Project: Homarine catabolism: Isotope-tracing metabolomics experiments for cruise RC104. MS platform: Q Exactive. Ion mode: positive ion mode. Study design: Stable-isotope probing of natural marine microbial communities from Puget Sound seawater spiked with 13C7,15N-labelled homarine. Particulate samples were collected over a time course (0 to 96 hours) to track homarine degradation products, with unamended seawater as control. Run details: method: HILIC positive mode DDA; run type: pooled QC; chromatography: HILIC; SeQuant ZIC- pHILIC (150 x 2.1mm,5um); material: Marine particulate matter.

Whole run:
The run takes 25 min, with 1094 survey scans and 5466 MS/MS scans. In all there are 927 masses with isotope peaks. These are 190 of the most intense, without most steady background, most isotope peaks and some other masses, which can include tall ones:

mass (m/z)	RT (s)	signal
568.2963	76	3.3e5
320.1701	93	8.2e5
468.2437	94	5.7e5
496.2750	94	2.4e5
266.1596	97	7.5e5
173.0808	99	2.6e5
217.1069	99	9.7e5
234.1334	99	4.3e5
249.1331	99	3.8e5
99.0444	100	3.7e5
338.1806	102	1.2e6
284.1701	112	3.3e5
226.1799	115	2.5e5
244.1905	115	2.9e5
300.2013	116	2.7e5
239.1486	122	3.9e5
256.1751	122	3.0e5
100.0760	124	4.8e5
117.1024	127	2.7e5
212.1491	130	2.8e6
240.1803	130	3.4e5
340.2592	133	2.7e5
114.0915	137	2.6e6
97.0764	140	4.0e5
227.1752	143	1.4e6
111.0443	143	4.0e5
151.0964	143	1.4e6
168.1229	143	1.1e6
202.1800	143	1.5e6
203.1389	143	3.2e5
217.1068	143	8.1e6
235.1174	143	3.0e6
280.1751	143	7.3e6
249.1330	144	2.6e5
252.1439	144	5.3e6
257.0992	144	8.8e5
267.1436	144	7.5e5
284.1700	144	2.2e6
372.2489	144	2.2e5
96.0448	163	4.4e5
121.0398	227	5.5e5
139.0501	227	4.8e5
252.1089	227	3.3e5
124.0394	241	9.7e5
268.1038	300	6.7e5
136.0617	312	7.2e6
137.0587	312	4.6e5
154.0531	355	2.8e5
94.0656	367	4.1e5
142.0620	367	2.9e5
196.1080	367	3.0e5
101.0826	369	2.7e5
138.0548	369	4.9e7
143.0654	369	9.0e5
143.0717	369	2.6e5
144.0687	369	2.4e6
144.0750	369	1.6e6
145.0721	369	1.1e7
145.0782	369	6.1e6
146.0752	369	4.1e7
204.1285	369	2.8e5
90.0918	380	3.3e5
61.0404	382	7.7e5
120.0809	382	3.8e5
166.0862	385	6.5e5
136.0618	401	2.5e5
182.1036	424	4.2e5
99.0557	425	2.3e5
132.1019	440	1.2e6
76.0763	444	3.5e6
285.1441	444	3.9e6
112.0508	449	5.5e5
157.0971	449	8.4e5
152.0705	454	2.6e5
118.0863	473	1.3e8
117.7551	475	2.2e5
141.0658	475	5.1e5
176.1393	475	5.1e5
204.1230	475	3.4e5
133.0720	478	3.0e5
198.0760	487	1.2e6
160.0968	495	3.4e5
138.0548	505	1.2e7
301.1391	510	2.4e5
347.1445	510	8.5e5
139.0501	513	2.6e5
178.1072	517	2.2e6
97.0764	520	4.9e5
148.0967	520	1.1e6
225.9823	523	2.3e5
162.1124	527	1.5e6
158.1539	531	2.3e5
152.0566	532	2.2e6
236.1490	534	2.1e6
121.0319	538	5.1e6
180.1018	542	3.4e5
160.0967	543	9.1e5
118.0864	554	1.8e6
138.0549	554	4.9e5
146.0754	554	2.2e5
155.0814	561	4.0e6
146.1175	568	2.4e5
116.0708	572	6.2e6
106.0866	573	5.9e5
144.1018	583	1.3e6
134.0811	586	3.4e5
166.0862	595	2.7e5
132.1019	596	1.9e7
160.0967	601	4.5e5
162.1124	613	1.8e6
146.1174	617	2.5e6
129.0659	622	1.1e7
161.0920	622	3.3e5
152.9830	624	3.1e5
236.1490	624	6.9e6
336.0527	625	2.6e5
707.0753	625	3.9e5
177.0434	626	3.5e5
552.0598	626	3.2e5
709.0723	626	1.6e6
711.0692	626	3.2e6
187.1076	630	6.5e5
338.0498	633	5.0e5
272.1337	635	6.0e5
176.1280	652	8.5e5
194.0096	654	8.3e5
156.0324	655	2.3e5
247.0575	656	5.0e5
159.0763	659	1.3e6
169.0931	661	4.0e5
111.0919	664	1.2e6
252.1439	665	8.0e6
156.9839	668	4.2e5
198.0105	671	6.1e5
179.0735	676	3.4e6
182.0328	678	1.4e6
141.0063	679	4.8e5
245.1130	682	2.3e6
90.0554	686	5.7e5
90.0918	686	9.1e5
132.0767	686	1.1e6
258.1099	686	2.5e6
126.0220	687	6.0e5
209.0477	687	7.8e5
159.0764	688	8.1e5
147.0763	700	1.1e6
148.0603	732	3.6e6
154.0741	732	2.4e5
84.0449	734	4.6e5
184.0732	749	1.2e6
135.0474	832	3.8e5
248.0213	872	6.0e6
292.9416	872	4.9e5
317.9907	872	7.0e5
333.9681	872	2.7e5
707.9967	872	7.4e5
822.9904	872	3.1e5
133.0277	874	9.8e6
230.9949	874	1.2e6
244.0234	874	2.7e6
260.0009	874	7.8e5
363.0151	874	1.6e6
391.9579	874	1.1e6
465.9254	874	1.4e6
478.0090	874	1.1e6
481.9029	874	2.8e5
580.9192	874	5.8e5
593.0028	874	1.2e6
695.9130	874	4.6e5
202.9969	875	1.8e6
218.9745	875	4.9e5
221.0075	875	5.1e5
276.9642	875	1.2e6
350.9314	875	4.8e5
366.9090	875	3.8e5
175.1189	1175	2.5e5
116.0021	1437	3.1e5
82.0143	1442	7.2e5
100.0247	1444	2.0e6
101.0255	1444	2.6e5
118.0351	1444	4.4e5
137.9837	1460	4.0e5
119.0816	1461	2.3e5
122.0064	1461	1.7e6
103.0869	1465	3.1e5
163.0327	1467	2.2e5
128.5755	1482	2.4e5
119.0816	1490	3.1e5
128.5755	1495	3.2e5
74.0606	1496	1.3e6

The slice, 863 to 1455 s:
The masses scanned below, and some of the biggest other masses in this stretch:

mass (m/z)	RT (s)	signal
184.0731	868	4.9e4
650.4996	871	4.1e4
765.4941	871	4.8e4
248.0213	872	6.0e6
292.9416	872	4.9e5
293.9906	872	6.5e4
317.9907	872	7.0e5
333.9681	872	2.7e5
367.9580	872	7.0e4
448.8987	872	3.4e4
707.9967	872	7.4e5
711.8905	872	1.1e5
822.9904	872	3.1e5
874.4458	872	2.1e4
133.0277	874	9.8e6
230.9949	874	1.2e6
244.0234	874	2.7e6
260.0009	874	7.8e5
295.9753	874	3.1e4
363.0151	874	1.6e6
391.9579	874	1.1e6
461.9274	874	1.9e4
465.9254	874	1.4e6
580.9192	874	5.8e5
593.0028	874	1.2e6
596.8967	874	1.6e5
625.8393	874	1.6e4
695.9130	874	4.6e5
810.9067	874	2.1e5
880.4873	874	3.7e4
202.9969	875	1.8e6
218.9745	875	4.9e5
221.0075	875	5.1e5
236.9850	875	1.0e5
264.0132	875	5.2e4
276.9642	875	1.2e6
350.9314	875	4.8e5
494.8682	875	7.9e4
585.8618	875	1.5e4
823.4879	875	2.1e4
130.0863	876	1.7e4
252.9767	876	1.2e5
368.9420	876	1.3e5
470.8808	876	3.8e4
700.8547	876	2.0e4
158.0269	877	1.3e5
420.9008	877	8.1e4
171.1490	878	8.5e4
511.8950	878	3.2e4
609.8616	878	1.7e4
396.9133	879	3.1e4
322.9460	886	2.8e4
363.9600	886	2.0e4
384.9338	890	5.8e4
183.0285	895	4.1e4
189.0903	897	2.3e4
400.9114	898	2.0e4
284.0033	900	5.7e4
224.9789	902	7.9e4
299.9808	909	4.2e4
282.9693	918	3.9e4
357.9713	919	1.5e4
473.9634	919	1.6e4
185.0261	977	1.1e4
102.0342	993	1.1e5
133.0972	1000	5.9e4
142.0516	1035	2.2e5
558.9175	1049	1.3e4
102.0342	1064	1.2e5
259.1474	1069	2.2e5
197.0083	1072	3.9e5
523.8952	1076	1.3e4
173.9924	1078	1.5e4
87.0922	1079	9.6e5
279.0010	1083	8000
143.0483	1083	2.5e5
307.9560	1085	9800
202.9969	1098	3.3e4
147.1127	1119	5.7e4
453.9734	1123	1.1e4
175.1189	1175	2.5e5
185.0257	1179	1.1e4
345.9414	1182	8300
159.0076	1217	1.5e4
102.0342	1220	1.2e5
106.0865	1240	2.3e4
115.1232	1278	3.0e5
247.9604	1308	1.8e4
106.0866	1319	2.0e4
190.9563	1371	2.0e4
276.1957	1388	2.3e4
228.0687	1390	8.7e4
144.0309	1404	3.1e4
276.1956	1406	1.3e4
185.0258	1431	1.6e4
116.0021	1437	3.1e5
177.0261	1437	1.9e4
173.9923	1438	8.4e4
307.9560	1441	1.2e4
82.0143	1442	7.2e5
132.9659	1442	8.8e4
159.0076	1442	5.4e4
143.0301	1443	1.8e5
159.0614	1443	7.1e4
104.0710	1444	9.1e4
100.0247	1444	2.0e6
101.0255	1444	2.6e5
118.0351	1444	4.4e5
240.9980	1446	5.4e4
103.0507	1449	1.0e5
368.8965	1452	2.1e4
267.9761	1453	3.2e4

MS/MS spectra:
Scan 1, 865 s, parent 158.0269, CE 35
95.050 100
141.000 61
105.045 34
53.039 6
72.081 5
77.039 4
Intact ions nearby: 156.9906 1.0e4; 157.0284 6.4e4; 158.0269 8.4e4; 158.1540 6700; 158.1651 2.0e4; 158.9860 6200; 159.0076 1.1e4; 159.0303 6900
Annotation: Level 2: Benzenesulfonamide | C6H7NO2S | [M+H]+ | N=S(=O)(O)c1ccccc1.
Assigned peaks:
- 53.039 C4H5+ loss of C2H3NO2S
- 77.039 C6H5+ phenyl
- 95.050 C6H7O+ loss of HNOS
- 141.000 C6H5O2S+ loss of NH3

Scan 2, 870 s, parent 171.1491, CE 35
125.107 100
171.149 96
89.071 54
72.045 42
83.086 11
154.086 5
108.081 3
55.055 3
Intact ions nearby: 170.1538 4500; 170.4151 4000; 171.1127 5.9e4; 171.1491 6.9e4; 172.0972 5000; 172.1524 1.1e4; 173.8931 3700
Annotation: C9H19N2O+; most likely C9H18N2O as [M+H]+. No structure assigned. (p = 0.81).
Assigned peaks:
- 72.045 C3H6NO+ loss of C6H13N
- 83.086 C6H11+ loss of C3H8N2O
- 89.071 C3H9N2O+ loss of C6H10
- 125.107 C7H13N2+ loss of C2H6O
- 171.149 C9H19N2O+ precursor

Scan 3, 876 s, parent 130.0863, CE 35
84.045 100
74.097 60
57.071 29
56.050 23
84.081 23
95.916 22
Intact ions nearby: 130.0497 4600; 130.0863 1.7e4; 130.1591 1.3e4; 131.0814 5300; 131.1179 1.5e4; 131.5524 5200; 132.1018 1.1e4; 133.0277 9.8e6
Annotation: C6H12NO2+; most likely C6H11NO2 as [M+H]+. No structure assigned. (p = 0.90).
Structure candidates for C6H11NO2 [M+H]+, most likely first:
- Pipecolic acid, O=C(O)C1CCCCN1: 0.20
- cycloleucine, NC1(C(=O)O)CCCC1: 0.04
- 2-imino-3-methylpentanoic acid, CCC(C)C(=N)C(=O)O: 0.04
- N-(2-methylpropyl)-2-oxoacetamide, CC(C)CNC(=O)C=O: 0.03
- none of these: 0.69
Assigned peaks:
- 56.050 C3H6N+ loss of C3H6O2
- 57.071 C4H9+ loss of C2H3NO2
- 74.097 C4H12N+ loss of C2O2
- 84.045 C4H6NO+ loss of C2H6O
- 84.081 C5H10N+ loss of CH2O2

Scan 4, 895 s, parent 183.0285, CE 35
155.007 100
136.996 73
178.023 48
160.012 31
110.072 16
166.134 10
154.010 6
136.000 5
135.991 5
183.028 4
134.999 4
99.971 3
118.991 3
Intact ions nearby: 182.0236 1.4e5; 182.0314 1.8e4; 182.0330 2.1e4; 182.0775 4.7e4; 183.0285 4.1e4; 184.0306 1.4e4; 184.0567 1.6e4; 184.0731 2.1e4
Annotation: No formula scored well. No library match.

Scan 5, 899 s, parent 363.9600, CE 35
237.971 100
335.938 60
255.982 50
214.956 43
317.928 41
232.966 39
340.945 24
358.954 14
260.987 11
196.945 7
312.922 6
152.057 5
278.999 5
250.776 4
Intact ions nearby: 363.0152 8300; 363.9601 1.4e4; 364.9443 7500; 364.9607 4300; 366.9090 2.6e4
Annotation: Likely inorganic or metal-containing ion. (p = 0.80)

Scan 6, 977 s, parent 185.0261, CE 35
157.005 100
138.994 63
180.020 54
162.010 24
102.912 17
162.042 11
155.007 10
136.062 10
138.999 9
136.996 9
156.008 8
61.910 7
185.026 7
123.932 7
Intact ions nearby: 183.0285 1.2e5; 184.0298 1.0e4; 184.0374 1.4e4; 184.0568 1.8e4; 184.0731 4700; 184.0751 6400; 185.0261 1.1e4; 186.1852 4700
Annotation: No formula scored well. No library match.

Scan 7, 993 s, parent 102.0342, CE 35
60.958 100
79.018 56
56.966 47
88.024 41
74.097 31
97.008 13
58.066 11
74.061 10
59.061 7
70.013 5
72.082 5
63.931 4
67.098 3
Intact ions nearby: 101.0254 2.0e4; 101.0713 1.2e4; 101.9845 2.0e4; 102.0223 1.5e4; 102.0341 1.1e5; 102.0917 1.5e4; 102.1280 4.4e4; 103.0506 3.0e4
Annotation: No formula scored well. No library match.

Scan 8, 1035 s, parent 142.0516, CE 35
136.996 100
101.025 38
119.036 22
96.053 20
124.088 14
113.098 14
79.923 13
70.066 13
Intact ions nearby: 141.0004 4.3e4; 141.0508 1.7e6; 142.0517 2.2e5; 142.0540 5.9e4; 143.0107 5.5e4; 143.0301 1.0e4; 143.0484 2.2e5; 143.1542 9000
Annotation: No formula scored well. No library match.

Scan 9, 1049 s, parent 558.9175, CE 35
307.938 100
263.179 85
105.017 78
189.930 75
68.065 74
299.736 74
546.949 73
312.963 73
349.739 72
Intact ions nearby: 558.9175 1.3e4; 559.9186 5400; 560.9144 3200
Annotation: Likely inorganic or metal-containing ion. (p = 0.65)

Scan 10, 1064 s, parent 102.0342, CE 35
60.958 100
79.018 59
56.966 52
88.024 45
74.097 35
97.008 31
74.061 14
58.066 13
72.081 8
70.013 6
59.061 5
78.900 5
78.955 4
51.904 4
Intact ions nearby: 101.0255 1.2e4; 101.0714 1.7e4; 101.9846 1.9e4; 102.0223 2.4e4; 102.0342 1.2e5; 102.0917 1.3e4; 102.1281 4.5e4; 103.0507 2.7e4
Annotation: No formula scored well. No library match.

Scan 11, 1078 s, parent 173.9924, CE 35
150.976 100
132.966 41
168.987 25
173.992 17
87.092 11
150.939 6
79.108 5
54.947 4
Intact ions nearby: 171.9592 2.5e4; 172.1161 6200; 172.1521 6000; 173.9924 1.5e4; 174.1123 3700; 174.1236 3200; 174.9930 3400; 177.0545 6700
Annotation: Likely inorganic or metal-containing ion. (p = 0.80)

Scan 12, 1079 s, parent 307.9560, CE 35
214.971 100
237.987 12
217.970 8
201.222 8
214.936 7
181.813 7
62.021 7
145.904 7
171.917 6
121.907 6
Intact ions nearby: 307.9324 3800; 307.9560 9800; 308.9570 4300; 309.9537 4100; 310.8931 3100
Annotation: Likely inorganic or metal-containing ion. (p = 0.80)

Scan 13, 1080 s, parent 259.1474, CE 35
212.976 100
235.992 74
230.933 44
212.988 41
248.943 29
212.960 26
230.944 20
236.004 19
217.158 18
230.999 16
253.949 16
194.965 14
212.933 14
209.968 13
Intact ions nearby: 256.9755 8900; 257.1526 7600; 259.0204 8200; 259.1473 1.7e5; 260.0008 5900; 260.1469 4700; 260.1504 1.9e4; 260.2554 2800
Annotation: Likely inorganic or metal-containing ion. This scan alone may not settle the call. (p = 0.78)

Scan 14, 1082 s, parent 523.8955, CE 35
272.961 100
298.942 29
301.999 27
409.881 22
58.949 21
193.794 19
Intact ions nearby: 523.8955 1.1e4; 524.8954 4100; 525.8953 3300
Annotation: Likely inorganic or metal-containing ion. (p = 0.65)

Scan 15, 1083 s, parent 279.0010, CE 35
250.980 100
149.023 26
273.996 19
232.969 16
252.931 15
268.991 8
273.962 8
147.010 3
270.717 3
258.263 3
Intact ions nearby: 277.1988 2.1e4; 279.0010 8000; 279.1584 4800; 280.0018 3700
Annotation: Likely inorganic or metal-containing ion. (p = 0.80)

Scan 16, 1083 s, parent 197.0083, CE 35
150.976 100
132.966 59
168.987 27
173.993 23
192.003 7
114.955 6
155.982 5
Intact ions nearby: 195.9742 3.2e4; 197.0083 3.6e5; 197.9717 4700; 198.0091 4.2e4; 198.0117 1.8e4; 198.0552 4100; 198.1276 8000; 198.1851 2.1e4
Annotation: Likely inorganic or metal-containing ion. (p = 0.80)

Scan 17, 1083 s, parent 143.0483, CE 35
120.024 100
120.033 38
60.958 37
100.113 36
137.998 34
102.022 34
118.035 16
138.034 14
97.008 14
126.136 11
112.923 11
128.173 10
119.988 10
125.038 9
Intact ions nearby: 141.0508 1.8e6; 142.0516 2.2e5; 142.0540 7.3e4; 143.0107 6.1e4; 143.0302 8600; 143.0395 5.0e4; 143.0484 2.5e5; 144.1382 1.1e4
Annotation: Precursor loses C2H6O to 97.008. No formula scored well. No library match.

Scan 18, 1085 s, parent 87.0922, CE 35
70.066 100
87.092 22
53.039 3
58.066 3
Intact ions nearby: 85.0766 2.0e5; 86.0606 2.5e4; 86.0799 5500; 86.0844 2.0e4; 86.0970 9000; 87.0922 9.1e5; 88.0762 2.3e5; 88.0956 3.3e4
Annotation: C4H11N2+; most likely C4H10N2 as [M+H]+. No structure assigned. (p = 0.85).
Structure candidates for C4H10N2 [M+H]+, most likely first:
- 2-methylprop-1-ene-1,1-diamine, CC(C)=C(N)N: 0.11
- 1-imino-2-methylpropan-2-amine, CC(C)(N)C=N: 0.04
- but-3-ene-1,1-diamine, C=CCC(N)N: 0.04
- 2-(methylideneamino)propan-2-amine, C=NC(C)(C)N: 0.04
- pyrrolidin-3-amine, NC1CCNC1: 0.03
- none of these: 0.74
Assigned peaks:
- 70.066 C4H8N+ loss of NH3
- 87.092 C4H11N2+ precursor

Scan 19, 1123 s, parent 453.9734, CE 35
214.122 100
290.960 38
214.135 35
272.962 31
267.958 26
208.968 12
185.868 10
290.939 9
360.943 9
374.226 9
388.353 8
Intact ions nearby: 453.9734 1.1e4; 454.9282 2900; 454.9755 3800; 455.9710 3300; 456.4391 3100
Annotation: Likely inorganic or metal-containing ion. This scan alone may not settle the call. (p = 0.78)

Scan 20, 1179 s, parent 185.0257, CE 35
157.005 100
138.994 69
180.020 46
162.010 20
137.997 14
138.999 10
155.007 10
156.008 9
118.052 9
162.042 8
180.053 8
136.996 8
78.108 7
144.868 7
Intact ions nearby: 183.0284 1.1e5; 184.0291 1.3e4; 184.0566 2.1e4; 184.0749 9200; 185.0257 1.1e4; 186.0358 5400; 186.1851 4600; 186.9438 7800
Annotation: No formula scored well. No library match.

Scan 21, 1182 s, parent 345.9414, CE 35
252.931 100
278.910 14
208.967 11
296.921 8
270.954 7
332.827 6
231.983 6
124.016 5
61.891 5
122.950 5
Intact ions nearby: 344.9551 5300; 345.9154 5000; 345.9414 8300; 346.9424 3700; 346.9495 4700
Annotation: Likely inorganic or metal-containing ion. (p = 0.80)

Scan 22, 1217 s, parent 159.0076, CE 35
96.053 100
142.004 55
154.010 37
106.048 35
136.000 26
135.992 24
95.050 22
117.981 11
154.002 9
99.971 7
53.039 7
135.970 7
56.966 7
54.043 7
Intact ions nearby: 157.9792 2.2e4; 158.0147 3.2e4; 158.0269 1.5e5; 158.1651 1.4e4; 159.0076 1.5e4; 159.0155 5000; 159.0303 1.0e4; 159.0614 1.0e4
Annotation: No formula scored well. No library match. The spectrum may be mixed.

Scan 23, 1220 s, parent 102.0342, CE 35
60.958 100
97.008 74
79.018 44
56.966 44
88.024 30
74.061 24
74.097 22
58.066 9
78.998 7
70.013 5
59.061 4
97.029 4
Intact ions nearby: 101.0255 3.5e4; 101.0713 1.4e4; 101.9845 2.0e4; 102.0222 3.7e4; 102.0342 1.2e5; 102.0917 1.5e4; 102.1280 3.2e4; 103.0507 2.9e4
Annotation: No formula scored well. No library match.

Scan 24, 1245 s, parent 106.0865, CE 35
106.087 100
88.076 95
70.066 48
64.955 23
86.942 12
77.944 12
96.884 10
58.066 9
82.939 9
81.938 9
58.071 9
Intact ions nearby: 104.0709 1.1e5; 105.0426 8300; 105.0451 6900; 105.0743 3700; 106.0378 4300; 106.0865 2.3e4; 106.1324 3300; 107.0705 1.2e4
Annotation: [M+H]+ of C4H11NO2; best candidate, uncertain: Diethanolamine, OCCNCCO. This scan alone may not settle the call. (p = 0.64).
Structure candidates for C4H11NO2 [M+H]+, most likely first:
- Diethanolamine, OCCNCCO: 0.64
- none of these: 0.36
Assigned peaks:
- 58.066 C3H8N+ loss of CH4O2
- 70.066 C4H8N+ loss of 2 H2O
- 88.076 C4H10NO+ loss of H2O
- 106.087 C4H12NO2+ precursor

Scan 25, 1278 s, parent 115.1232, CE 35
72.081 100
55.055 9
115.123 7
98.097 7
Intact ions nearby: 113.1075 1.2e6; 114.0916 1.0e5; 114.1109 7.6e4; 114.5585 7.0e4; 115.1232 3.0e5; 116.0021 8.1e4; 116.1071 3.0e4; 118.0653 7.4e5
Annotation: C6H15N2+; most likely C6H14N2 as [M+H]+. No structure assigned. (p = 0.74).
Structure candidates for C6H14N2 [M+H]+, most likely first:
- 2,4,5-trimethylimidazolidine, CC1NC(C)C(C)N1: 0.05
- 2-methyl-1,3-diazepane, CC1NCCCCN1: 0.04
- N'-ethenylbutane-1,4-diamine, C=CNCCCCN: 0.04
- 2-(aziridin-1-yl)-2-methylpropan-1-amine, CC(C)(CN)N1CC1: 0.03
- none of these: 0.84
Assigned peaks:
- 55.055 C4H7+ loss of C2H8N2
- 72.081 C4H10N+ loss of C2H5N
- 98.097 C6H12N+ loss of NH3
- 115.123 C6H15N2+ precursor

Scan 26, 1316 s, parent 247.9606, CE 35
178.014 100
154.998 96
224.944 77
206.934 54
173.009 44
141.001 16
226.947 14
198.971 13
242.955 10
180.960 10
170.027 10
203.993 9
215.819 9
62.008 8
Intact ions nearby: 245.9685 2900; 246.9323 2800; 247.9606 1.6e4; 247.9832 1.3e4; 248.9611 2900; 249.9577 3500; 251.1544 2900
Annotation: Likely inorganic or metal-containing ion. This scan alone may not settle the call. (p = 0.78)

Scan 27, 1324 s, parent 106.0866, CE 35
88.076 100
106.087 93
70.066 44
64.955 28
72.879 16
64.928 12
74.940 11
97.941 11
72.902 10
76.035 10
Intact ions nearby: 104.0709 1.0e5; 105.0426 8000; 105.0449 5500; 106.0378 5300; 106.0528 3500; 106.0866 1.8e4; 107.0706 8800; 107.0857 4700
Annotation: Likely Diethanolamine, OCCNCCO (C4H11NO2, [M+H]+). (p = 0.81). Class: Organonitrogen compounds. This scan alone may not settle the call.
Structure candidates for C4H11NO2 [M+H]+, most likely first:
- Diethanolamine, OCCNCCO: 0.81
- none of these: 0.19
Assigned peaks:
- 70.066 C4H8N+ loss of 2 H2O
- 88.076 C4H10NO+ loss of H2O
- 106.087 C4H12NO2+ precursor

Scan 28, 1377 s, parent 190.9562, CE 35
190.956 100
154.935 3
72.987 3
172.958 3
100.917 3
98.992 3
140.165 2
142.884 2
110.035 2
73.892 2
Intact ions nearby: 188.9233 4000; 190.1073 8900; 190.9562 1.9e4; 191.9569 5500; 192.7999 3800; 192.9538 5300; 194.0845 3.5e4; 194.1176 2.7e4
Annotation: Likely inorganic or metal-containing ion. (p = 0.65)

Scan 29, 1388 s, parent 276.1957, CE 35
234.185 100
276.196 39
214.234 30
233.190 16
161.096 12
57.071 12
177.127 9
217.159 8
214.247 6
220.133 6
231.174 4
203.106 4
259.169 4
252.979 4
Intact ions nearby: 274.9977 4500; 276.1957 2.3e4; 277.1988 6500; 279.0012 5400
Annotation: Ion formula C17H26NO2+; adduct and structure open. (p = 0.97).
Assigned peaks:
- 57.071 C4H9+
- 161.096 C11H13O+ loss of C6H13NO
- 177.127 C12H17O+ loss of C5H9NO
- 217.159 C15H21O+ loss of C2H5NO
- 220.133 C13H18NO2+ loss of C4H8
- 233.190 C16H25O+ loss of HNCO
- 234.185 C15H24NO+ loss of C2H2O
- 276.196 C17H26NO2+ precursor

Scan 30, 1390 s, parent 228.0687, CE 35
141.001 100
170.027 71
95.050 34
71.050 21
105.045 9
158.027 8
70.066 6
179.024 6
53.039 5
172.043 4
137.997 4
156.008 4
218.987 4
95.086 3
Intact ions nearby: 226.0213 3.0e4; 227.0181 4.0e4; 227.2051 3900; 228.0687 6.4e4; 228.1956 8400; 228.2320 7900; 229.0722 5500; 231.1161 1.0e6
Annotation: C10H14NO3S+; most likely C10H13NO3S as [M+H]+. No structure assigned. (p = 0.97). Class: Benzene and substituted derivatives.
Structure candidates for C10H13NO3S [M+H]+, most likely first:
- N-(3-oxobutyl)benzenesulfonamide, CC(=O)CCNS(=O)(=O)c1ccccc1: 0.17
- none of these: 0.83
Assigned peaks:
- 53.039 C4H5+ loss of C6H9NO3S
- 70.066 C4H8N+ loss of C6H6O3S
- 71.050 C4H7O+ loss of C6H7NO2S
- 95.050 C6H7O+ loss of C4H7NO2S
- 141.001 C6H5O2S+ loss of C4H9NO
- 158.027 C6H8NO2S+ loss of C4H6O
- 170.027 C7H8NO2S+ loss of C3H6O
- 172.043 C7H10NO2S+ loss of C3H4O

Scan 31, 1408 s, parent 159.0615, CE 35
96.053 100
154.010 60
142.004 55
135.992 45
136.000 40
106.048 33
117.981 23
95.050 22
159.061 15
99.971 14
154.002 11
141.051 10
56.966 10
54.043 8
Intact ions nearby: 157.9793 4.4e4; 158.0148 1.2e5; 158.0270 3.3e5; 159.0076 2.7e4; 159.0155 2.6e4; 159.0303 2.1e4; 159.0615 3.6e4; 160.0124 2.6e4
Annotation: Likely magnesium adduct ion: MgC4H11N2O3+. (p = 0.65) The spectrum may be mixed.

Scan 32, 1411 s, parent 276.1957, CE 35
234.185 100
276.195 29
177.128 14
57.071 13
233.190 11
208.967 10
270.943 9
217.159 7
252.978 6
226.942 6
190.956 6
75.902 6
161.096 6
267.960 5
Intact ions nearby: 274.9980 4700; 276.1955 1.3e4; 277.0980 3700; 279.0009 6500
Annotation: Ion formula C17H26NO2+; adduct and structure open. This scan alone may not settle the call. (p = 0.94).
Assigned peaks:
- 57.071 C4H9+
- 161.096 C11H13O+ loss of C6H13NO
- 177.128 C12H17O+ loss of C5H9NO
- 217.159 C15H21O+ loss of C2H5NO
- 233.190 C16H25O+ loss of HNCO
- 234.185 C15H24NO+ loss of C2H2O
- 276.195 C17H26NO2+ precursor

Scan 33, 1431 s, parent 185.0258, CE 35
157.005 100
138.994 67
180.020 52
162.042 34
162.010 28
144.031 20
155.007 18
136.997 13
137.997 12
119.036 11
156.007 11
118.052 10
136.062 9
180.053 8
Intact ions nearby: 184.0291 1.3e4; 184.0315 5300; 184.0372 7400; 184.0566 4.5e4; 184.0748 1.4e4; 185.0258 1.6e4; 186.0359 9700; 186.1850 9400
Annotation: No formula scored well. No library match.

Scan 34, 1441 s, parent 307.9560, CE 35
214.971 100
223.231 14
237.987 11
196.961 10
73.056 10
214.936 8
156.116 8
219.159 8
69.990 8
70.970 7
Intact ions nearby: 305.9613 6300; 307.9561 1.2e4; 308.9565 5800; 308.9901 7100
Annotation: Likely inorganic or metal-containing ion. (p = 0.80)

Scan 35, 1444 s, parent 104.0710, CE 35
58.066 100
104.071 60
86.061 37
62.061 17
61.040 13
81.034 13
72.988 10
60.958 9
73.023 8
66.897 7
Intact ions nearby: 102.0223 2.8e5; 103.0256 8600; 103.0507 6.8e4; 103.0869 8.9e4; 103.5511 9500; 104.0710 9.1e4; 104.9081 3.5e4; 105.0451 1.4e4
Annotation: [M+H]+ of C4H9NO2; best candidate, uncertain: 3-aminoisobutanoic acid, CC(CN)C(=O)O. This scan alone may not settle the call. (p = 0.66).
Structure candidates for C4H9NO2 [M+H]+, most likely first:
- 3-aminoisobutanoic acid, CC(CN)C(=O)O: 0.66
- none of these: 0.34
Assigned peaks:
- 58.066 C3H8N+ loss of CH2O2
- 62.061 C2H8NO+ loss of C2H2O
- 86.061 C4H8NO+ loss of H2O
- 104.071 C4H10NO2+ precursor

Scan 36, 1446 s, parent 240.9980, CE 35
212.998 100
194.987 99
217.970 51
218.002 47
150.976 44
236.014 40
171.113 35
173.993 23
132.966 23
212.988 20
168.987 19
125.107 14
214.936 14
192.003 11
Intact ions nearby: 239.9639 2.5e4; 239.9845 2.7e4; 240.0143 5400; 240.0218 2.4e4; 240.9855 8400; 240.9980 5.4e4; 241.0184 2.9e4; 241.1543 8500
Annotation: No formula scored well. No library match.

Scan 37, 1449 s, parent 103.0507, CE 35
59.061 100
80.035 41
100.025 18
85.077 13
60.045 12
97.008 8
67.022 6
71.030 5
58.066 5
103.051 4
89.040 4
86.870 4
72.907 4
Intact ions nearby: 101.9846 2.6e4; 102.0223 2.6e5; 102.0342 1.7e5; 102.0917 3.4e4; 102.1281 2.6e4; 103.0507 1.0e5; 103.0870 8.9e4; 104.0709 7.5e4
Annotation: Precursor loses HNCO to 60.045, CO2 to 59.061. No formula scored well. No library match.

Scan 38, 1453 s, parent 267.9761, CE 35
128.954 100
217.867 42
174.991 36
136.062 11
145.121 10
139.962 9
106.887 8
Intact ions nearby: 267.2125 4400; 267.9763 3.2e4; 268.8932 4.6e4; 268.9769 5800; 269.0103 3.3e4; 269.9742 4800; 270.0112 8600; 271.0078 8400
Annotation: Likely inorganic or metal-containing ion. (p = 0.80)

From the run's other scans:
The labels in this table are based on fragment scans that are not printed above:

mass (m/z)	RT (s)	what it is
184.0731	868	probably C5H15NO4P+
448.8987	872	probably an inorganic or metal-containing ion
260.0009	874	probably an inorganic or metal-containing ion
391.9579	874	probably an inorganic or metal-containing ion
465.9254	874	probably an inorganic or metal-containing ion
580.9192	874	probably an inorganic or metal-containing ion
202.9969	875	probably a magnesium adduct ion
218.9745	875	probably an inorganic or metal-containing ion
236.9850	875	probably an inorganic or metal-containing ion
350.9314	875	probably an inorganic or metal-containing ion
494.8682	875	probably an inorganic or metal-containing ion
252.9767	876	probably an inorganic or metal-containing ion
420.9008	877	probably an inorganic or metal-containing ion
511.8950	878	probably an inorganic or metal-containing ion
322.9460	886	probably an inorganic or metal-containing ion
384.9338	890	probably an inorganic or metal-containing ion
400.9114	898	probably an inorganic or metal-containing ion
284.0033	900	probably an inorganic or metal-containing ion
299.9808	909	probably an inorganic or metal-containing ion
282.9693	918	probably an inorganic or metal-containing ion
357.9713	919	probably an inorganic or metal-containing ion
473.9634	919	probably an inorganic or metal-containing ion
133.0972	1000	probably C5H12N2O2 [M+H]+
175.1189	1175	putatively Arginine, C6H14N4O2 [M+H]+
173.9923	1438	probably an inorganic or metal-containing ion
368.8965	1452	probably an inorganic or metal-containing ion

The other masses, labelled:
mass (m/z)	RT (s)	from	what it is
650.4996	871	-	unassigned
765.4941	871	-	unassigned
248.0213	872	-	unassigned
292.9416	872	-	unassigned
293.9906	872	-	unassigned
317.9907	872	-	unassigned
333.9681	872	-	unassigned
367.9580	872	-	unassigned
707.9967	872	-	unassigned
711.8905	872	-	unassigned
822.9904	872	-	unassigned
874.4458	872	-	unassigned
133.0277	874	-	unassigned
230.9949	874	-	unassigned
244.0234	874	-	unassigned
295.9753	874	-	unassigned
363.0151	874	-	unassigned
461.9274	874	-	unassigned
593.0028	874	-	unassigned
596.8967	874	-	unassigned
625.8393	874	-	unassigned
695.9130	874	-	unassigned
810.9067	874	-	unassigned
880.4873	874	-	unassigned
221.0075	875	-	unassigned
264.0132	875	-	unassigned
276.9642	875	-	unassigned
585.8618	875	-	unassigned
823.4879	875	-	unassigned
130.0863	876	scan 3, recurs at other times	probably C6H11NO2 [M+H]+ (perhaps background, or a peak's tail)
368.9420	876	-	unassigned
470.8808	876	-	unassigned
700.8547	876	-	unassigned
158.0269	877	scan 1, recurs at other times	putatively Benzenesulfonamide, C6H7NO2S [M+H]+ (perhaps background, or a peak's tail)
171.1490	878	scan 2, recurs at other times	probably C9H18N2O [M+H]+ (perhaps background, or a peak's tail)
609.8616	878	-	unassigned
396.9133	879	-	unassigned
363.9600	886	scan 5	probably an inorganic or metal-containing ion
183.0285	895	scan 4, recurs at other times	unassigned (perhaps background, or a peak's tail)
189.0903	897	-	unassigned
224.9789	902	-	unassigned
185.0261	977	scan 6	unassigned
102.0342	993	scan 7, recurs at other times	unassigned (perhaps background, or a peak's tail)
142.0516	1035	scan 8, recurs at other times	unassigned (perhaps background, or a peak's tail)
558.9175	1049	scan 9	probably an inorganic or metal-containing ion
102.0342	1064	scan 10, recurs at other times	unassigned (perhaps background, or a peak's tail)
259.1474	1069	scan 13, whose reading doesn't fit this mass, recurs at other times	unassigned (perhaps background, or a peak's tail)
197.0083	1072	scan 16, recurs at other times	probably an inorganic or metal-containing ion (perhaps background, or a peak's tail)
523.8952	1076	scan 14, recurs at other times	probably an inorganic or metal-containing ion (perhaps background, or a peak's tail)
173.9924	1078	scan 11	probably an inorganic or metal-containing ion
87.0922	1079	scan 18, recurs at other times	probably C4H10N2 [M+H]+ (perhaps background, or a peak's tail)
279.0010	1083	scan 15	probably an inorganic or metal-containing ion
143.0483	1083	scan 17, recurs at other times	unassigned (perhaps background, or a peak's tail)
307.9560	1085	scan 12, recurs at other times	probably an inorganic or metal-containing ion (perhaps background, or a peak's tail)
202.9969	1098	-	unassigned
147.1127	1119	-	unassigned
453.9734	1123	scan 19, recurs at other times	probably an inorganic or metal-containing ion (perhaps background, or a peak's tail)
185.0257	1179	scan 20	unassigned
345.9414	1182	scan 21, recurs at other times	probably an inorganic or metal-containing ion (perhaps background, or a peak's tail)
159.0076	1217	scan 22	unassigned
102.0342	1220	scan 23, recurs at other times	unassigned (perhaps background, or a peak's tail)
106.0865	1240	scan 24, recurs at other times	tentatively Diethanolamine, C4H11NO2 [M+H]+, usually a lab contaminant (perhaps background, or a peak's tail)
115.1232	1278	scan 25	probably C6H14N2 [M+H]+
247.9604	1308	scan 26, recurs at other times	probably an inorganic or metal-containing ion (perhaps background, or a peak's tail)
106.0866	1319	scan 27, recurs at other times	likely Diethanolamine, C4H11NO2 [M+H]+, usually a lab contaminant (perhaps background, or a peak's tail)
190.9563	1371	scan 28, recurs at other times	probably an inorganic or metal-containing ion (perhaps background, or a peak's tail)
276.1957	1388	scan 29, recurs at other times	C17H26NO2+ (perhaps background, or a peak's tail)
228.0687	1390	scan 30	probably C10H13NO3S [M+H]+
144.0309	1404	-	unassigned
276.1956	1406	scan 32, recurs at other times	probably C17H26NO2+ (perhaps background, or a peak's tail)
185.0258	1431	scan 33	unassigned
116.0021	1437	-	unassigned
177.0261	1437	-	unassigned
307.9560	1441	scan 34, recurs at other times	probably an inorganic or metal-containing ion (perhaps background, or a peak's tail)
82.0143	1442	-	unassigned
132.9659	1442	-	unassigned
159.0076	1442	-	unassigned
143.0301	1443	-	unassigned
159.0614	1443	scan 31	probably a magnesium adduct ion
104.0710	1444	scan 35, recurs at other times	tentatively 3-aminoisobutanoic acid, C4H9NO2 [M+H]+ (perhaps background, or a peak's tail)
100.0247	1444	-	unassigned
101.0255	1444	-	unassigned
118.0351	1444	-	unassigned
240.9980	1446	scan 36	unassigned
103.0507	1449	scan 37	unassigned
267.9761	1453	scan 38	probably an inorganic or metal-containing ion